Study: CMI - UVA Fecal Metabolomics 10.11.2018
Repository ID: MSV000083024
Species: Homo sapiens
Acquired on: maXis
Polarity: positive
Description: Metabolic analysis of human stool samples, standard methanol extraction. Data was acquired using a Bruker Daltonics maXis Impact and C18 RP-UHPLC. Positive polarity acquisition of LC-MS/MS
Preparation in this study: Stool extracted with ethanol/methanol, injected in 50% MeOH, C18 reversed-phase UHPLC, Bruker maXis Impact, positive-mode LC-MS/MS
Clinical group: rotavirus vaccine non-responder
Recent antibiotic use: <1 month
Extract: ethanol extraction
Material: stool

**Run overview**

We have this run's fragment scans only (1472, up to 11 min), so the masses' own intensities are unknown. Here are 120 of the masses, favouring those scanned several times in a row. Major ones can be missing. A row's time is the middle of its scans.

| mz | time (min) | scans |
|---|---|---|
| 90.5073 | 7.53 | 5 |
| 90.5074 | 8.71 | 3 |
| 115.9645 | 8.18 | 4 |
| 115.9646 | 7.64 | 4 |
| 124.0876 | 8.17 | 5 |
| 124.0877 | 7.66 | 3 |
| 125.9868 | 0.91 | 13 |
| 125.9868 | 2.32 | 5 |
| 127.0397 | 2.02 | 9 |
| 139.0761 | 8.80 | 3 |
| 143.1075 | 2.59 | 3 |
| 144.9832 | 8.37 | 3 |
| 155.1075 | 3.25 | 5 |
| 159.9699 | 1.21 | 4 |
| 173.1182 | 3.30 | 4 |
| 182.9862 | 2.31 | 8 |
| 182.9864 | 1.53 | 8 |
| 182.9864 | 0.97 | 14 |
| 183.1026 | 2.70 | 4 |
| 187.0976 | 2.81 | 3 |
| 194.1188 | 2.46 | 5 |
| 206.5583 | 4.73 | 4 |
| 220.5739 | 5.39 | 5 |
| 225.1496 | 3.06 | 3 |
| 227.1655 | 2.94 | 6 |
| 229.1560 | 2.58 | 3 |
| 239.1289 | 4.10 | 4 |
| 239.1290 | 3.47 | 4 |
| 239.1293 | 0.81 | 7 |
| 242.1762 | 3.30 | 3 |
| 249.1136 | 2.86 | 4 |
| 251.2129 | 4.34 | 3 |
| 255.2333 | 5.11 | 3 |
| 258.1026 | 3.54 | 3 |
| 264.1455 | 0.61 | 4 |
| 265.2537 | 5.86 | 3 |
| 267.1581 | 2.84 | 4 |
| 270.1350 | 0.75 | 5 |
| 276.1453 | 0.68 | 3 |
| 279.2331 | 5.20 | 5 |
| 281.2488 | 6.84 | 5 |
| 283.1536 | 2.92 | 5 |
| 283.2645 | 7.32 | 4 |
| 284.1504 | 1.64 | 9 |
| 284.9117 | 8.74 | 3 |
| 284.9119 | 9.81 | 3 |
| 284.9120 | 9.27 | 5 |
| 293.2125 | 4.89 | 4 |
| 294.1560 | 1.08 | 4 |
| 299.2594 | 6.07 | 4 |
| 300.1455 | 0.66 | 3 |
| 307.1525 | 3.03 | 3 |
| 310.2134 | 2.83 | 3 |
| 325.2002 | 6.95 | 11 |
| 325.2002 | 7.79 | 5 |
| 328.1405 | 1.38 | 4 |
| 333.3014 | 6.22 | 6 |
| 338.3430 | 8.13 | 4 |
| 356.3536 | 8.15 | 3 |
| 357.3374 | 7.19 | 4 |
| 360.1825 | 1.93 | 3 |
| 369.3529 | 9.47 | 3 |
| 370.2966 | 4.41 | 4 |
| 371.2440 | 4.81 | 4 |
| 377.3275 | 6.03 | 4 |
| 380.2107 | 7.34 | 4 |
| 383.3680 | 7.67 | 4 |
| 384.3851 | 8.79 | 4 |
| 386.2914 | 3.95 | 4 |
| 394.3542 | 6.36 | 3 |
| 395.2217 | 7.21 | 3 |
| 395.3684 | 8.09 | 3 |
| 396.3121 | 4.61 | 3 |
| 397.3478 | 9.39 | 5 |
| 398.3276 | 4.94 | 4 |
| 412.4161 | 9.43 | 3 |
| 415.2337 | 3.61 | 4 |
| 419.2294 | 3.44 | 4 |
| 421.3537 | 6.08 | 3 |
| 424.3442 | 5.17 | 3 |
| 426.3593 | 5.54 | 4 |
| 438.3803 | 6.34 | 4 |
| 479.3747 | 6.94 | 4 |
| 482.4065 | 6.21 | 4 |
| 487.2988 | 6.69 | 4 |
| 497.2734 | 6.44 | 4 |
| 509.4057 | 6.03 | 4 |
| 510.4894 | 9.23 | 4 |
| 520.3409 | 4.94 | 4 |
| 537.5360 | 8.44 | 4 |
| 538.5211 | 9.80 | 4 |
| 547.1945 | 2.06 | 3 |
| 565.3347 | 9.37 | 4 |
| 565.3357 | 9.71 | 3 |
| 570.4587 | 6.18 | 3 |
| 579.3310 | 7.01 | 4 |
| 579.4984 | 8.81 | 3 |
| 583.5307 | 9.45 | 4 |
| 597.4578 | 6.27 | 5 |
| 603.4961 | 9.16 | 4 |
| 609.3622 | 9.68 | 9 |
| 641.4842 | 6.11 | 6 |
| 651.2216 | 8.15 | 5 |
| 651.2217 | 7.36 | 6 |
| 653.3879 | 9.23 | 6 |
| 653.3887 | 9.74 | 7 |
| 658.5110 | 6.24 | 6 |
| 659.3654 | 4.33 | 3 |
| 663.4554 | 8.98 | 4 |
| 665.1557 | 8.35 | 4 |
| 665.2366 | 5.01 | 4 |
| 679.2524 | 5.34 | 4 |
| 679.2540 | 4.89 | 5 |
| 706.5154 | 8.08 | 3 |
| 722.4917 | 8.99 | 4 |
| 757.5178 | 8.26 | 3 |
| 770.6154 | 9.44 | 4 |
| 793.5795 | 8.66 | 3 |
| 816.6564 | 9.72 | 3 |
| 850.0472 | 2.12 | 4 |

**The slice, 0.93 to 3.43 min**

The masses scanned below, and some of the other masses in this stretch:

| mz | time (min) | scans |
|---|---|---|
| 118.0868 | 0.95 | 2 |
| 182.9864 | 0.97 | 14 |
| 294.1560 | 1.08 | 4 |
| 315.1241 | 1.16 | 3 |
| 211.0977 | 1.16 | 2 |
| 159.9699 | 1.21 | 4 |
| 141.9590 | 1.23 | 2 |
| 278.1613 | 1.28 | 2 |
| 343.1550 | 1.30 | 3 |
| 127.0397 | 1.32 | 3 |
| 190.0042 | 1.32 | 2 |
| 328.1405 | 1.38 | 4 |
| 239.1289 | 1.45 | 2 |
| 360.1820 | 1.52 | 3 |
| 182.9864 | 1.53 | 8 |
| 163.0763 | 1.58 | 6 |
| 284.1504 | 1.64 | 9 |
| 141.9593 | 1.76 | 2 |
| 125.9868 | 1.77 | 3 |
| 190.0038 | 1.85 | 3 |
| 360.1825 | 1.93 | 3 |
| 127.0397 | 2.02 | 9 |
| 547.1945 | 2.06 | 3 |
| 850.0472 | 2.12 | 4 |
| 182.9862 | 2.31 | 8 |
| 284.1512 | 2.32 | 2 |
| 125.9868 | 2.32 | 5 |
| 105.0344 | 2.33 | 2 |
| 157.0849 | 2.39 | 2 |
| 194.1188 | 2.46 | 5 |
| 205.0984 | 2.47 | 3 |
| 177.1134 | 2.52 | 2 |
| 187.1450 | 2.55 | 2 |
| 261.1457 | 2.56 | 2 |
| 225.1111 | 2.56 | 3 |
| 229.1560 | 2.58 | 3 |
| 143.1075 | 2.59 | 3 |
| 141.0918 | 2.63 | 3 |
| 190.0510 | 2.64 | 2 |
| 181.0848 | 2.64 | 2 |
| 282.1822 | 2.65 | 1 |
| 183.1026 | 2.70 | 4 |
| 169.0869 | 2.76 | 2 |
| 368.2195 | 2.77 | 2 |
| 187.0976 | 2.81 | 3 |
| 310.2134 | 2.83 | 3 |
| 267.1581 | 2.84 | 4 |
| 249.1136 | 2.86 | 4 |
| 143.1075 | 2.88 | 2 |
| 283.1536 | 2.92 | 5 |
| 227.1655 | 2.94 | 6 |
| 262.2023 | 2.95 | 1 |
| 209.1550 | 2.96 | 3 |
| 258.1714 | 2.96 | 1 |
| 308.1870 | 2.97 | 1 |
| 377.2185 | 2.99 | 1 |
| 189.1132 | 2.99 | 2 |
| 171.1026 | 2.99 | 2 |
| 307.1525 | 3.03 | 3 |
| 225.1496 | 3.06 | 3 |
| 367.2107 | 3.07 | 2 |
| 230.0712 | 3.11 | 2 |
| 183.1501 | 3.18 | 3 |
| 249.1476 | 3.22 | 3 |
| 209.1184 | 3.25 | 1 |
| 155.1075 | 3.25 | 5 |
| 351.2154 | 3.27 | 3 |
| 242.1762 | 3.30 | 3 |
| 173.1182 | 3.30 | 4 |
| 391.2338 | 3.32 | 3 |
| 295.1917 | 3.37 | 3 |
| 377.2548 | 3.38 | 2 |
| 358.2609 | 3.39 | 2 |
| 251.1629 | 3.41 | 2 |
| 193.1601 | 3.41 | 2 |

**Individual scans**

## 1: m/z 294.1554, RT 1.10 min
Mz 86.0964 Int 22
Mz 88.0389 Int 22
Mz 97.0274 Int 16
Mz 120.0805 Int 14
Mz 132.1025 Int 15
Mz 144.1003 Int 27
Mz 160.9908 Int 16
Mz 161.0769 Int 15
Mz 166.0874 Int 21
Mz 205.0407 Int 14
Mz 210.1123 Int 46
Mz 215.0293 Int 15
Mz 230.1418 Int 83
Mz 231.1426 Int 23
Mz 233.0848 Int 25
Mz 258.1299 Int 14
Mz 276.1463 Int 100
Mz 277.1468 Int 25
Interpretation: Ion C12H24NO7+, likely [M+H]+ of C12H23NO7; structure open.

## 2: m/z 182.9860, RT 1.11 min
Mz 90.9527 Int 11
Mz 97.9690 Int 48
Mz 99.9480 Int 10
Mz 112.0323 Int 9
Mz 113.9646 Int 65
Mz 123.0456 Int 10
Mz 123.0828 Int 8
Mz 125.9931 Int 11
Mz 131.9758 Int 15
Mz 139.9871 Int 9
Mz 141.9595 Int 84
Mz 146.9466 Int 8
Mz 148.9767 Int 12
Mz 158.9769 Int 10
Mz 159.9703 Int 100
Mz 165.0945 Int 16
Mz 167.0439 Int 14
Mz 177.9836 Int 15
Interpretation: Reads as inorganic or metal-containing ion. This scan alone may not settle the call. (p = 0.78)

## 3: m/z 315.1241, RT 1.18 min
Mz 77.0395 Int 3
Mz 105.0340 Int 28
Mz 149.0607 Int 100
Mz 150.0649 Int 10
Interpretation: [M+H]+ of C18H18O5, probably Diethylene glycol dibenzoate, O=C(OCCOCCOC(=O)c1ccccc1)c1ccccc1. (p = 0.84).
Ranked candidates for C18H18O5 [M+H]+:
- Diethylene glycol dibenzoate, O=C(OCCOCCOC(=O)c1ccccc1)c1ccccc1: 84%
- something else: 16%
Annotated peaks:
- 105.0340 = C7H5O+ benzoyl
- 149.0607 = C9H9O2+ (piece *CCOC(=O)c1ccccc1)

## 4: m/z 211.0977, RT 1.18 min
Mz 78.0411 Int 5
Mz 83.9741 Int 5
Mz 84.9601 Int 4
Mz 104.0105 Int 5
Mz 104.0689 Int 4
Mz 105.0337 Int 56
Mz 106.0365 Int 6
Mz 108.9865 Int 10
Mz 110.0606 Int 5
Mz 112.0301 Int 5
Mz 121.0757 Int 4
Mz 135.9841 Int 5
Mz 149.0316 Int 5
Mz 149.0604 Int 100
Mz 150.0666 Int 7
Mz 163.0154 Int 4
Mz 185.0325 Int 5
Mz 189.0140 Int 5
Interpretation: [M+H]+ of C11H14O4, probably 2-(2-Hydroxyethoxy)ethyl benzoate, O=C(OCCOCCO)c1ccccc1. (p = 0.76). Class: Benzene and substituted derivatives. This scan alone may not settle the call.
Ranked candidates for C11H14O4 [M+H]+:
- 2-(2-Hydroxyethoxy)ethyl benzoate, O=C(OCCOCCO)c1ccccc1: 76%
- something else: 24%
Annotated peaks:
- 105.0337 = C7H5O+ benzoyl
- 149.0604 = C9H9O2+ (piece *CCOC(=O)c1ccccc1)

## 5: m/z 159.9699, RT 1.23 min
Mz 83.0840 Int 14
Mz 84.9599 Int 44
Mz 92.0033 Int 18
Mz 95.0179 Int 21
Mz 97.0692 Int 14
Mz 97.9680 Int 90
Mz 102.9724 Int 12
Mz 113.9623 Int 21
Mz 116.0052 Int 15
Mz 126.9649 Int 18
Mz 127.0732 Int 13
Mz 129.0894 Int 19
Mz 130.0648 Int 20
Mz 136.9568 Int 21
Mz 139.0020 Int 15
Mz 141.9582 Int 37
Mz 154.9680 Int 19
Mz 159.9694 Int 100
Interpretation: Best ion formula, uncertain: C4H2NO4S+. This scan alone may not settle the call.

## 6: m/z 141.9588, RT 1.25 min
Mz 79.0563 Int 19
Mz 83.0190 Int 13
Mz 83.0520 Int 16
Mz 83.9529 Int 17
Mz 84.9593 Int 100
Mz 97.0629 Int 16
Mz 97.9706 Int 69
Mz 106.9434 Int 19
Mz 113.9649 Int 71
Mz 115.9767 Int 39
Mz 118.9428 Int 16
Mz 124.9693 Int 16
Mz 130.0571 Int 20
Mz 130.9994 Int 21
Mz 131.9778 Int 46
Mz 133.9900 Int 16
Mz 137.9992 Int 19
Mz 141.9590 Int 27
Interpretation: Reads as inorganic or metal-containing ion. (p = 0.80)

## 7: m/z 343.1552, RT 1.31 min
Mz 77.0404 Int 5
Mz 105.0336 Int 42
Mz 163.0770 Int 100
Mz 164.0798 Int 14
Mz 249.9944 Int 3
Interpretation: [M+H]+ of C20H22O5; a weak lead is Di(propylene glycol) dibenzoate, CC(COCC(C)OC(=O)c1ccccc1)OC(=O)c1ccccc1 or something close to it. This scan alone may not settle the call. (p = 0.69).
Ranked candidates for C20H22O5 [M+H]+:
- Di(propylene glycol) dibenzoate, CC(COCC(C)OC(=O)c1ccccc1)OC(=O)c1ccccc1: 39%
- 2-(2-benzoyloxypropoxy)propyl benzoate, CC(COC(=O)c1ccccc1)OCC(C)OC(=O)c1ccccc1: 20%
- 3-(3-benzoyloxypropoxy)propyl benzoate, O=C(OCCCOCCCOC(=O)c1ccccc1)c1ccccc1: 9%
- 3-(2-benzoyloxypropoxy)propyl benzoate, CC(COCCCOC(=O)c1ccccc1)OC(=O)c1ccccc1: 3%
- something else: 29%
Annotated peaks:
- 105.0336 = C7H5O+
- 163.0770 = C10H11O2+

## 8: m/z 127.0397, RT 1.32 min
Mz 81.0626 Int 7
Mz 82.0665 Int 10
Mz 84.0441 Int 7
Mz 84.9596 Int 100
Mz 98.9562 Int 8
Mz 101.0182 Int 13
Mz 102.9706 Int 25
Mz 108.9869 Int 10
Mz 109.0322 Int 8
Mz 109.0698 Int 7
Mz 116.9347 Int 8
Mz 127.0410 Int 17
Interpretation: Best ion formula, uncertain: C6H7O3+. This scan alone may not settle the call. Some main peaks are unassigned, so the spectrum may be mixed.

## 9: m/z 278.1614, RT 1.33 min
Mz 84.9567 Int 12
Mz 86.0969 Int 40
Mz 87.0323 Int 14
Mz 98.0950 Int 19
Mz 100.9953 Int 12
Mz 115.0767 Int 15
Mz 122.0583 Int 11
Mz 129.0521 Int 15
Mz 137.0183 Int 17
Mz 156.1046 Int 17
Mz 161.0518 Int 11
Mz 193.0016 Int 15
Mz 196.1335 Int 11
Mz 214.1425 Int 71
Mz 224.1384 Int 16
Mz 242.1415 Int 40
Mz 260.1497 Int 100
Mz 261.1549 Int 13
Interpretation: Best ion formula, uncertain: C12H24NO6+.

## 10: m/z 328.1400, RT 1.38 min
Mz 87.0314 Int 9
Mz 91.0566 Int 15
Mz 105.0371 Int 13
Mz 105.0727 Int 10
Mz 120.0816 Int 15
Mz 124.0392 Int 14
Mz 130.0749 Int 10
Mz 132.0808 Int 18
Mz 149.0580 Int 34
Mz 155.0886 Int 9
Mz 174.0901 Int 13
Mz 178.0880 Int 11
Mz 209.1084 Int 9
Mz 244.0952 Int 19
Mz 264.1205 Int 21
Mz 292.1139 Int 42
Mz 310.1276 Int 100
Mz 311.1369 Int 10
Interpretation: Ion C15H22NO7+, likely [M+H]+ of C15H21NO7; structure open. (p = 0.83).
Ranked candidates for C15H21NO7 [M+H]+:
- O=CC(NC(Cc1ccccc1)C(=O)O)C(O)C(O)C(O)CO: 15%
- something else: 85%
Annotated peaks:
- 120.0816 = C8H10N+
- 124.0392 = C6H6NO2+
- 132.0808 = C9H10N+
- 178.0880 = C10H12NO2+
- 310.1276 = C15H20NO6+

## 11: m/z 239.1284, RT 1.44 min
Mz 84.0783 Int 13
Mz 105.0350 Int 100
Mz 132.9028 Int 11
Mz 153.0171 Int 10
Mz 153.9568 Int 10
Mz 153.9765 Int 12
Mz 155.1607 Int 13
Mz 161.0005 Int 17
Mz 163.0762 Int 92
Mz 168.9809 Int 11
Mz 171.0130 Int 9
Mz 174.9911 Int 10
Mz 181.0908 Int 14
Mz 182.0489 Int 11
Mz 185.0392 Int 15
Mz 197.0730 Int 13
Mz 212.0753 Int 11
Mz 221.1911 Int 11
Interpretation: Ion C13H19O4+, likely [M+H]+ of C13H18O4; structure open. (p = 0.75). Class: Benzene and substituted derivatives.
Ranked candidates for C13H18O4 [M+H]+:
- 2-(2-ethoxyethoxy)ethyl benzoate, CCOCCOCCOC(=O)c1ccccc1: 14%
- 2-(2-hydroxypropoxy)propyl benzoate, CC(O)COC(C)COC(=O)c1ccccc1: 6%
- 2-(1-hydroxypropan-2-yloxy)propyl benzoate, CC(CO)OC(C)COC(=O)c1ccccc1: 4%
- something else: 76%
Annotated peaks:
- 105.0350 = C7H5O+
- 163.0762 = C10H11O2+

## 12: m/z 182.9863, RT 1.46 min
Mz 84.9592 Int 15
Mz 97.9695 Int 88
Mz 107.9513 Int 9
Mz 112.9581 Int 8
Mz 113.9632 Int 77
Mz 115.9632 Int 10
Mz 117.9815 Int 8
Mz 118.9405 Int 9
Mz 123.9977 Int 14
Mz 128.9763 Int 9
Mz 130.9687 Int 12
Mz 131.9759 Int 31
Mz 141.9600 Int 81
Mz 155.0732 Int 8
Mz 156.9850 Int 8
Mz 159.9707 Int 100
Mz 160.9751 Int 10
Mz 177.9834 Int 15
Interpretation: Reads as inorganic or metal-containing ion. (p = 0.80)

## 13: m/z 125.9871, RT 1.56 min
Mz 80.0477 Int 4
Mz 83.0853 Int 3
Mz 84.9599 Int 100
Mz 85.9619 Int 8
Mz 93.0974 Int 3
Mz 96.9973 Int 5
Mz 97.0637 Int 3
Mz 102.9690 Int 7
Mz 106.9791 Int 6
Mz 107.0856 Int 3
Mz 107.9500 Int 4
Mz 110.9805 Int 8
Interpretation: Reads as calcium adduct ion (CaC3H4NO2+). (p = 0.65)

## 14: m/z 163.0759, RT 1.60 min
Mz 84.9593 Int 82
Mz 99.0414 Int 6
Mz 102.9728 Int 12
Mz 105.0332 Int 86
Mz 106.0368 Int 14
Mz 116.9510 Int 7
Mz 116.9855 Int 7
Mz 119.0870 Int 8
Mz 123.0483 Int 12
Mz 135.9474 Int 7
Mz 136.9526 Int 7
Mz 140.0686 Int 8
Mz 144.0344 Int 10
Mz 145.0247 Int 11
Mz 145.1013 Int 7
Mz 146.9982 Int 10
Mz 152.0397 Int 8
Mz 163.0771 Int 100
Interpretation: Ion C10H11O2+, likely [M+H]+ of C10H10O2; structure open.

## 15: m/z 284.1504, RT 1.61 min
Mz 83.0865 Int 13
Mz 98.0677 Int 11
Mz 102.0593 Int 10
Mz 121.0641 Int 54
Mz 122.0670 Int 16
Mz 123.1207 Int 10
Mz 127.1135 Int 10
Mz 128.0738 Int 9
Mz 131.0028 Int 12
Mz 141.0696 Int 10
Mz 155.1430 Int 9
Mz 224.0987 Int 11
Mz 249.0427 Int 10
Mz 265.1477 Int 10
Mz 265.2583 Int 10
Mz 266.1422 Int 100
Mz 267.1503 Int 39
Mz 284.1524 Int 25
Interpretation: Best ion formula, uncertain: C14H22NO5+. This scan alone may not settle the call.

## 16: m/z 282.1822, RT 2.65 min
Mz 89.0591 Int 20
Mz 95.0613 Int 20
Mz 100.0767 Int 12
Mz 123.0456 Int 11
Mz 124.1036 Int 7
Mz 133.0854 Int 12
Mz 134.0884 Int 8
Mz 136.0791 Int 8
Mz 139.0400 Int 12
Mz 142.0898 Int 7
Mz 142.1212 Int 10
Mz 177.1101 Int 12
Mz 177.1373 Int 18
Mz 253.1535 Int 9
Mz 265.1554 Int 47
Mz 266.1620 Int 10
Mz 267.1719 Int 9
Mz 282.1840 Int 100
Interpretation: Best ion formula, uncertain: C14H24N3O3+. (p = 0.68).
Annotated peaks:
- 95.0613 = C5H7N2+
- 100.0767 = C5H10NO+
- 123.0456 = C7H7O2+
- 139.0400 = C7H7O3+
- 253.1535 = C13H21N2O3+
- 265.1554 = C14H21N2O3+
- 282.1840 = precursor

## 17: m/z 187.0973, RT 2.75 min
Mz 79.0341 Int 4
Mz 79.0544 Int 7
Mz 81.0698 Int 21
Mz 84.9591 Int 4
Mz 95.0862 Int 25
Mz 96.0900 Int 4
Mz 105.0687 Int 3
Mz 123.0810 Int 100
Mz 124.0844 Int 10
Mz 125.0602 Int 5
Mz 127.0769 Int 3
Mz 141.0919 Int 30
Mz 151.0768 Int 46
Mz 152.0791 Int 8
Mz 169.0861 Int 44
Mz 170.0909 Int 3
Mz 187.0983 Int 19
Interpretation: Composition C9H15O4+; not identified further. (p = 1.00).
Annotated peaks:
- 79.0544 = C6H7+
- 81.0698 = C6H9+
- 95.0862 = C7H11+
- 123.0810 = C8H11O+
- 125.0602 = C7H9O2+
- 141.0919 = C8H13O2+
- 151.0768 = C9H11O2+
- 169.0861 = C9H13O3+
- 187.0983 = precursor

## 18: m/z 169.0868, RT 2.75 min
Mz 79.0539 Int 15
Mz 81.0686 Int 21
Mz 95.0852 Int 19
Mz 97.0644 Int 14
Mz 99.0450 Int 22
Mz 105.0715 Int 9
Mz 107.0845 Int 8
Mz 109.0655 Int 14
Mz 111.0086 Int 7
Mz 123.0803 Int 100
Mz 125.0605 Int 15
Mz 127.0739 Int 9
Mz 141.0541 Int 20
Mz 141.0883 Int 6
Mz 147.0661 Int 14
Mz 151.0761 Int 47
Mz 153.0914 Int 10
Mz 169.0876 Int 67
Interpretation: Composition C9H13O3+; not identified further. (p = 0.99).
Annotated peaks:
- 79.0539 = C6H7+
- 95.0852 = C7H11+
- 97.0644 = C6H9O+
- 99.0450 = C5H7O2+
- 105.0715 = C8H9+
- 107.0845 = C8H11+
- 109.0655 = C7H9O+
- 111.0086 = C5H3O3+
- 123.0803 = C8H11O+
- 125.0605 = C7H9O2+
- 141.0541 = C7H9O3+
- 151.0761 = C9H11O2+
- 169.0876 = precursor

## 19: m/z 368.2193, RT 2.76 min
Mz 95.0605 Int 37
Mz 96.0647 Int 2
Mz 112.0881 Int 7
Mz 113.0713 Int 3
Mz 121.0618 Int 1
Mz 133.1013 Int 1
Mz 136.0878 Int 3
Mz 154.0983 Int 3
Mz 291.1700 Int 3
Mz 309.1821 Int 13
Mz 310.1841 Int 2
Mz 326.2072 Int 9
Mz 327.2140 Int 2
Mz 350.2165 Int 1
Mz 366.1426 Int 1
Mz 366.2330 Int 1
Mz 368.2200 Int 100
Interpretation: Best ion formula, uncertain: C18H30N3O5+. (p = 0.63).
Annotated peaks:
- 95.0605 = C5H7N2+
- 112.0881 = C5H10N3+
- 113.0713 = C5H9N2O+
- 136.0878 = C7H10N3+
- 154.0983 = C7H12N3O+
- 291.1700 = C16H23N2O3+
- 309.1821 = C16H25N2O4+
- 326.2072 = C16H28N3O4+
- 368.2200 = precursor

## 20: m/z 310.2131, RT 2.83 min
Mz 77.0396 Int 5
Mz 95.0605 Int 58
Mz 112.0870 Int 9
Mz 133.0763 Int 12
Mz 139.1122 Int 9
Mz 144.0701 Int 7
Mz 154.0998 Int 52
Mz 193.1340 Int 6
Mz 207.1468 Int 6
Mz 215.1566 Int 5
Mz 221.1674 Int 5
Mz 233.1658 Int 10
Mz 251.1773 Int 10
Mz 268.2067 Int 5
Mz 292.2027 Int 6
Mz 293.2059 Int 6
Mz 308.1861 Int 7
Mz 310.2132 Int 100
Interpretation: Ion C16H28N3O3+, likely [M+H]+ of C16H27N3O3; structure open. (p = 0.81).
Annotated peaks:
- 77.0396 = C6H5+
- 95.0605 = C5H7N2+
- 112.0870 = C5H10N3+
- 133.0763 = C8H9N2+
- 139.1122 = C9H15O+
- 193.1340 = C11H17N2O+
- 215.1566 = C14H19N2+
- 221.1674 = C13H21N2O+
- 233.1658 = C14H21N2O+
- 251.1773 = C14H23N2O2+
- 292.2027 = C16H26N3O2+
- 310.2132 = precursor

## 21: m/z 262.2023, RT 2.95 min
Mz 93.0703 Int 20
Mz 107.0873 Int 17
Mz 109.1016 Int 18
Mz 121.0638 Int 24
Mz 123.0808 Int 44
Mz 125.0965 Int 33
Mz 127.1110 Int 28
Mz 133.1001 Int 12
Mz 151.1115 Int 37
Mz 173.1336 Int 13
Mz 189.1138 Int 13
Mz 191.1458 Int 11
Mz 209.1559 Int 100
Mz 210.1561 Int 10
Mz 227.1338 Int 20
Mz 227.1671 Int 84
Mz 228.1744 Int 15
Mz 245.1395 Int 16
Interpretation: Ion C13H28NO4+, likely [M+NH4]+ of C13H24O4; structure open. (p = 0.93).
Annotated peaks:
- 93.0703 = C7H9+
- 109.1016 = C8H13+
- 121.0638 = C8H9O+
- 123.0808 = C8H11O+
- 125.0965 = C8H13O+
- 127.1110 = C8H15O+
- 151.1115 = C10H15O+
- 173.1336 = C13H17+
- 189.1138 = C9H17O4+
- 209.1559 = C13H21O2+

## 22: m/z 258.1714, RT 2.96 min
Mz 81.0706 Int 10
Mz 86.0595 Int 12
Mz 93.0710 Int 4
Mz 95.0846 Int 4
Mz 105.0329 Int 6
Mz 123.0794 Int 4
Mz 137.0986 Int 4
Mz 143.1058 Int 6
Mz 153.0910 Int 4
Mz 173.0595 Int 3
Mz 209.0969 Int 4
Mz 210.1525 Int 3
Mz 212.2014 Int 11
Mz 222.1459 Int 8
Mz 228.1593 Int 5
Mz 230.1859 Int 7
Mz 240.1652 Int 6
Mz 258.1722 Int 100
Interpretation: Ion C13H24NO4+, likely [M+H]+ of C13H23NO4; structure open.

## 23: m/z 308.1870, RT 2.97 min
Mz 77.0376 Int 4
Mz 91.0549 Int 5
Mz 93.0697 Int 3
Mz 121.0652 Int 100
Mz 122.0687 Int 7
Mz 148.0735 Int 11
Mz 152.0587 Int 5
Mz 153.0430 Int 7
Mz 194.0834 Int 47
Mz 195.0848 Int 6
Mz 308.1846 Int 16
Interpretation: Ion C17H26NO4+, likely [M+H]+ of C17H25NO4; structure open. (p = 0.96). Class: Carboxylic acids and derivatives.
Ranked candidates for C17H25NO4 [M+H]+:
- CCCCCC(=O)CC(NCCc1ccc(O)cc1)C(=O)O (in silico): 17%
- something else: 83%
Annotated peaks:
- 77.0376 = C6H5+
- 91.0549 = C7H7+
- 121.0652 = C8H9O+
- 194.0834 = C10H12NO3+
- 308.1846 = precursor

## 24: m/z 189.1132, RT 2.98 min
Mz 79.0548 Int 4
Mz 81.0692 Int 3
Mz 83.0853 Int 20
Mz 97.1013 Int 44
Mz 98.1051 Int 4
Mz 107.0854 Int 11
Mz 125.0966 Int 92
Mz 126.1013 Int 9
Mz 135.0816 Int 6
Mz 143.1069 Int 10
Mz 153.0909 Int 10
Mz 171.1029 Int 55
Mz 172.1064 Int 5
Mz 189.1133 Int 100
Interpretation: [M+H]+, C9H16O4, OC(=O)CCCCCCCC(=O)O, Azelaic acid [level 2] Lipid shorthand: FA 9:1;O2. Class: Lipids and lipid-like molecules / Fatty Acyls.
Annotated peaks:
- 83.0853 = C6H11+
- 97.1013 = C7H13+
- 107.0854 = C8H11+
- 125.0966 = C8H13O+
- 135.0816 = C9H11O+
- 143.1069 = C8H15O2+
- 153.0909 = C9H13O2+
- 171.1029 = C9H15O3+
- 189.1133 = precursor

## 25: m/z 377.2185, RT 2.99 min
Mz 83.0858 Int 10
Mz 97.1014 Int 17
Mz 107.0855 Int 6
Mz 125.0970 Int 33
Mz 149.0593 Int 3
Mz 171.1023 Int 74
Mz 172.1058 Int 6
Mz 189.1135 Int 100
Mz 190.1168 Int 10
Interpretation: Appears at about the same time as scan 24, and together they fit one molecule, C9H16O4, as [M+H]+ there and [2M+H]+ here. That would make the ion C18H33O8+.
Annotated peaks:
- 83.0858 = C6H11+
- 97.1014 = C7H13+
- 107.0855 = C8H11+
- 125.0970 = C8H13O+
- 171.1023 = C9H15O3+
- 189.1135 = C9H17O4+

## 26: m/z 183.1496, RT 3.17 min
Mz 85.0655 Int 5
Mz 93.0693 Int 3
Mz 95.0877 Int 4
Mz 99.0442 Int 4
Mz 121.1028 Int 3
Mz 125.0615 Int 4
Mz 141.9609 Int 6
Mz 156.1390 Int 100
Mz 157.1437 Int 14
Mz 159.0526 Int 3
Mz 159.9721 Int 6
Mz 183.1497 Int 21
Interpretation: Ion C10H19N2O+, likely [M+H]+ of C10H18N2O; structure open. (p = 0.92).
Ranked candidates for C10H18N2O [M+H]+:
- 2-methyl-2-(oxolan-2-ylmethylamino)butanenitrile, CCC(C)(C#N)NCC1CCCO1: 4%
- 2-(oxolan-2-ylmethylamino)pentanenitrile, CCCC(C#N)NCC1CCCO1: 3%
- CN(CC1CCCO1)C(C)(C)C#N: 3%
- something else: 90%
Annotated peaks:
- 85.0655 = C5H9O+
- 156.1390 = C9H18NO+
- 183.1497 = precursor

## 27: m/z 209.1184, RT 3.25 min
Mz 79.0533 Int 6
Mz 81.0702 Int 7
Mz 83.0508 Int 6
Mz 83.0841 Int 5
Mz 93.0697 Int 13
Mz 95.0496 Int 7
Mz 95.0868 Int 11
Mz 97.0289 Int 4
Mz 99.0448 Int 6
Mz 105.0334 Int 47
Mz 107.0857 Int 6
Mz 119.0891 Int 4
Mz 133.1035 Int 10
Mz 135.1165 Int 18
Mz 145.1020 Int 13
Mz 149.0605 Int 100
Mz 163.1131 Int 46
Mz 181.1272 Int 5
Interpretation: Ion C12H17O3+, likely [M+H]+ of C12H16O3; structure open. (p = 0.91).
Annotated peaks:
- 79.0533 = C6H7+
- 81.0702 = C6H9+
- 93.0697 = C7H9+
- 95.0496 = C6H7O+
- 95.0868 = C7H11+
- 99.0448 = C5H7O2+
- 105.0334 = C7H5O+
- 107.0857 = C8H11+
- 135.1165 = C10H15+
- 145.1020 = C11H13+
- 149.0605 = C9H9O2+
- 163.1131 = C11H15O+

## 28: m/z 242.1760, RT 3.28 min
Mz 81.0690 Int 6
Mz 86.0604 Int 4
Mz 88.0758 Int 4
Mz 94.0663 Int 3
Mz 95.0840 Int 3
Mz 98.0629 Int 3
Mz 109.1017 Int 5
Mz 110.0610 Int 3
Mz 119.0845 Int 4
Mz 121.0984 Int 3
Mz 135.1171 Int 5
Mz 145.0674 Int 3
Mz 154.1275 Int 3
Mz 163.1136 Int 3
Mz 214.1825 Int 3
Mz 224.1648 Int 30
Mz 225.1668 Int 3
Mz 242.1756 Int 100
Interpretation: Ion C13H24NO3+, likely [M+H]+ of C13H23NO3; structure open. (p = 0.71).
Annotated peaks:
- 81.0690 = C6H9+
- 86.0604 = C4H8NO+
- 88.0758 = C4H10NO+
- 94.0663 = C6H8N+
- 109.1017 = C8H13+
- 110.0610 = C6H8NO+
- 119.0845 = C9H11+
- 135.1171 = C10H15+
- 163.1136 = C11H15O+
- 214.1825 = C12H24NO2+
- 224.1648 = C13H22NO2+
- 242.1756 = precursor

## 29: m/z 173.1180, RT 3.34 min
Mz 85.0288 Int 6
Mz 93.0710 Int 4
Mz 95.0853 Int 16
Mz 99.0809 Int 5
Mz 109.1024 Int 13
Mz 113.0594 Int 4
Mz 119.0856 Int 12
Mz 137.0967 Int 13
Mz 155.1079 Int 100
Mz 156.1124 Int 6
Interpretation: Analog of delta-Decalactone (CCCCCC1CCCC(=O)O1); mass difference +1.9793, +O -CH2. Ion C9H17O3+, neutral C9H16O3. The formula is firmer than the structure.
Annotated peaks:
- 93.0710 = C7H9+
- 95.0853 = C7H11+
- 109.1024 = C8H13+
- 137.0967 = C9H13O+
- 155.1079 = C9H15O2+

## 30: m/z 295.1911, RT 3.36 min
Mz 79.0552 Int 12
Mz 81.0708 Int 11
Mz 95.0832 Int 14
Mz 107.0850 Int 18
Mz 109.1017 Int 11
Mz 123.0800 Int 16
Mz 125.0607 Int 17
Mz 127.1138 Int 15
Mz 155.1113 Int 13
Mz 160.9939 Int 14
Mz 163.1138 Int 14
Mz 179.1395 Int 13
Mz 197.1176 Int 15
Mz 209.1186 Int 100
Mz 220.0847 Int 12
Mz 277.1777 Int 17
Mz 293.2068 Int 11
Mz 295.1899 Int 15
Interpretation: Composition C17H27O4+; not identified further. (p = 0.92).
Ranked candidates for C17H26O4 [M+H]+:
- Phytuberin, CC(=O)OC(C)(C)C1CCC2(C)COC3(C)C=COC23C1: 14%
- O=C(O)C=CCC=CCC1COCC1COC1CCCC1: 6%
- something else: 80%
Annotated peaks:
- 79.0552 = C6H7+
- 81.0708 = C6H9+
- 107.0850 = C8H11+
- 109.1017 = C8H13+
- 123.0800 = C8H11O+
- 125.0607 = C7H9O2+
- 197.1176 = C11H17O3+
- 209.1186 = C12H17O3+
- 295.1899 = precursor

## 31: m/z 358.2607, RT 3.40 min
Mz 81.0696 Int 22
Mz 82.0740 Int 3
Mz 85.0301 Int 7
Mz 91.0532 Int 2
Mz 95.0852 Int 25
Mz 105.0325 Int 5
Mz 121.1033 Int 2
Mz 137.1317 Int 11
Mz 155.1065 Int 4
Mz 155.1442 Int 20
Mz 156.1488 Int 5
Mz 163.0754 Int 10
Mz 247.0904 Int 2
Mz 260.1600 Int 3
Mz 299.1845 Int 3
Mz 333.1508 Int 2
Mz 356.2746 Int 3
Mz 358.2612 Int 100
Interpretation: Composition C19H36NO5+; not identified further. (p = 1.00).
Annotated peaks:
- 81.0696 = C6H9+
- 85.0301 = C4H5O2+
- 91.0532 = C7H7+
- 95.0852 = C7H11+
- 105.0325 = C7H5O+
- 137.1317 = C10H17+
- 155.1065 = C9H15O2+
- 155.1442 = C10H19O+
- 163.0754 = C10H11O2+
- 299.1845 = C16H27O5+
- 358.2612 = precursor

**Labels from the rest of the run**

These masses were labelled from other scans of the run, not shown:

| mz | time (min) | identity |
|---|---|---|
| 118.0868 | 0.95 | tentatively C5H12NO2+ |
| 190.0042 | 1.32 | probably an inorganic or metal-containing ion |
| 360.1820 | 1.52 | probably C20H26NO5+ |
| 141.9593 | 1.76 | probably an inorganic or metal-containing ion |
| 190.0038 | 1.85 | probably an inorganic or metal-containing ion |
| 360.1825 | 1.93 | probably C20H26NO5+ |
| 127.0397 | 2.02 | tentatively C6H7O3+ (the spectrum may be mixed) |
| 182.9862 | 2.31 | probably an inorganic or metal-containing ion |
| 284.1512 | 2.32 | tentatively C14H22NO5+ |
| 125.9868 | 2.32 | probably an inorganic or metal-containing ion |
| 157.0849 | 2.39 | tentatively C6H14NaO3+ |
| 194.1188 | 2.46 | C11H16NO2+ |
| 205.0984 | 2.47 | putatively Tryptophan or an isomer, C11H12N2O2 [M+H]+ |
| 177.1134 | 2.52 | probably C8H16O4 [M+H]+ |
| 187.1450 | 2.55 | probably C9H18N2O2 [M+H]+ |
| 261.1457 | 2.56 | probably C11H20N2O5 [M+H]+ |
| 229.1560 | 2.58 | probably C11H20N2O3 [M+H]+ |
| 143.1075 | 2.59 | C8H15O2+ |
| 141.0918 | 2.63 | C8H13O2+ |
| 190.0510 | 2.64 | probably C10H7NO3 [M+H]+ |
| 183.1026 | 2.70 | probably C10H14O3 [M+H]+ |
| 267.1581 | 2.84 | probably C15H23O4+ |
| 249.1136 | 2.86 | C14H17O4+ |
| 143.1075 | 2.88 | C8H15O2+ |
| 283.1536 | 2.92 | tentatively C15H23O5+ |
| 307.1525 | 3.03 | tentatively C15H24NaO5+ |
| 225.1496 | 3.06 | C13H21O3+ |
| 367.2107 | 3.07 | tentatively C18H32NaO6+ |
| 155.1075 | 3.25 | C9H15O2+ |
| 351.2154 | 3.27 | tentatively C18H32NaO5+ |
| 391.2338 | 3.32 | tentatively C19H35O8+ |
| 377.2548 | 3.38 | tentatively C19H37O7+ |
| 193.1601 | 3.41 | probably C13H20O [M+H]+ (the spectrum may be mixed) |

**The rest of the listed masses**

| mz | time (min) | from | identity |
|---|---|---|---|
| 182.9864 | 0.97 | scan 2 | probably an inorganic or metal-containing ion |
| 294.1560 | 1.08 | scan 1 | probably C12H23NO7 [M+H]+ |
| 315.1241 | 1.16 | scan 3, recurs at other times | likely Diethylene glycol dibenzoate, C18H18O5 [M+H]+, usually a lab contaminant (perhaps background, or a peak's tail) |
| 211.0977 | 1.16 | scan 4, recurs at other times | likely 2-(2-Hydroxyethoxy)ethyl benzoate, C11H14O4 [M+H]+, usually a lab contaminant (perhaps background, or a peak's tail) |
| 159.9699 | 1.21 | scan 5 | tentatively C4H2NO4S+ |
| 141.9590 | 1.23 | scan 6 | probably an inorganic or metal-containing ion |
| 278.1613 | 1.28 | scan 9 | tentatively C12H24NO6+ |
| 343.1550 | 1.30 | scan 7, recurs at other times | tentatively Di(propylene glycol) dibenzoate or an isomer, C20H22O5 [M+H]+, usually a lab contaminant (perhaps background, or a peak's tail) |
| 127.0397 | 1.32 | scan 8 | tentatively C6H7O3+ (the spectrum may be mixed) |
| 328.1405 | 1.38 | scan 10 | probably C15H21NO7 [M+H]+ |
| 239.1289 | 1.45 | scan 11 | probably C13H18O4 [M+H]+ |
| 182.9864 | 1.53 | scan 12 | probably an inorganic or metal-containing ion |
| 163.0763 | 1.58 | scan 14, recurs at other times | probably C10H10O2 [M+H]+ (perhaps background, or a peak's tail) |
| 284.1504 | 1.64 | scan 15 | tentatively C14H22NO5+ |
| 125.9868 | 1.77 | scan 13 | probably a calcium adduct ion |
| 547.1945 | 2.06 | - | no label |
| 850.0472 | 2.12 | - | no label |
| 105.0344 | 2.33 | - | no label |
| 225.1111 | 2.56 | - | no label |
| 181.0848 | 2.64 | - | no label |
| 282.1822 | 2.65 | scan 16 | tentatively C14H24N3O3+ |
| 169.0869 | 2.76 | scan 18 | C9H13O3+ |
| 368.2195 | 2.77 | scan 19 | tentatively C18H30N3O5+ |
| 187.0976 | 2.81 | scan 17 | C9H15O4+ |
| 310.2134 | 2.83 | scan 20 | probably C16H27N3O3 [M+H]+ |
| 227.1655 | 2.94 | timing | probably [M+H-H2O]+ of the molecule that gives 262.2023 (C13H24O4) |
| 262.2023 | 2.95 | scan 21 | probably C13H24O4 [M+NH4]+ |
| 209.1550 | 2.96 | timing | probably [M+H-2H2O]+ of the molecule that gives 262.2023 (C13H24O4) |
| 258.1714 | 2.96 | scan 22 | probably C13H23NO4 [M+H]+ |
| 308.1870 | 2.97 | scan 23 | probably C17H25NO4 [M+H]+ |
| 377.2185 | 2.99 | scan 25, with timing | probably [2M+H]+ of the molecule that gives 189.1132 (putatively Azelaic acid) |
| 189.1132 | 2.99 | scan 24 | putatively Azelaic acid, C9H16O4 [M+H]+ |
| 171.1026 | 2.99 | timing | probably [M+H-H2O]+ of the molecule that gives 189.1132 (putatively Azelaic acid) |
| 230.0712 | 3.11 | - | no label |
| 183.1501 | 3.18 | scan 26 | probably C10H18N2O [M+H]+ |
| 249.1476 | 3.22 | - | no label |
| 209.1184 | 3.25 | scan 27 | probably C12H16O3 [M+H]+ |
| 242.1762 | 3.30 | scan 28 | probably C13H23NO3 [M+H]+ |
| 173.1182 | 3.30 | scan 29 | C9H17O3+ |
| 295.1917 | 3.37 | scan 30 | C17H27O4+ |
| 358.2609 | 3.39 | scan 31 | C19H36NO5+ |
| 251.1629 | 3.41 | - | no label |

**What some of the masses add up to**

- At 2.95 min, 3 masses probably come from one molecule, C13H24O4: 262.2023 [M+NH4]+, 227.1655 [M+H-H2O]+ and 209.1550 [M+H-2H2O]+.
- At 2.99 min, 3 masses probably come from one molecule, putatively Azelaic acid (C9H16O4): 189.1132 [M+H]+, 171.1026 [M+H-H2O]+ and 377.2185 [2M+H]+.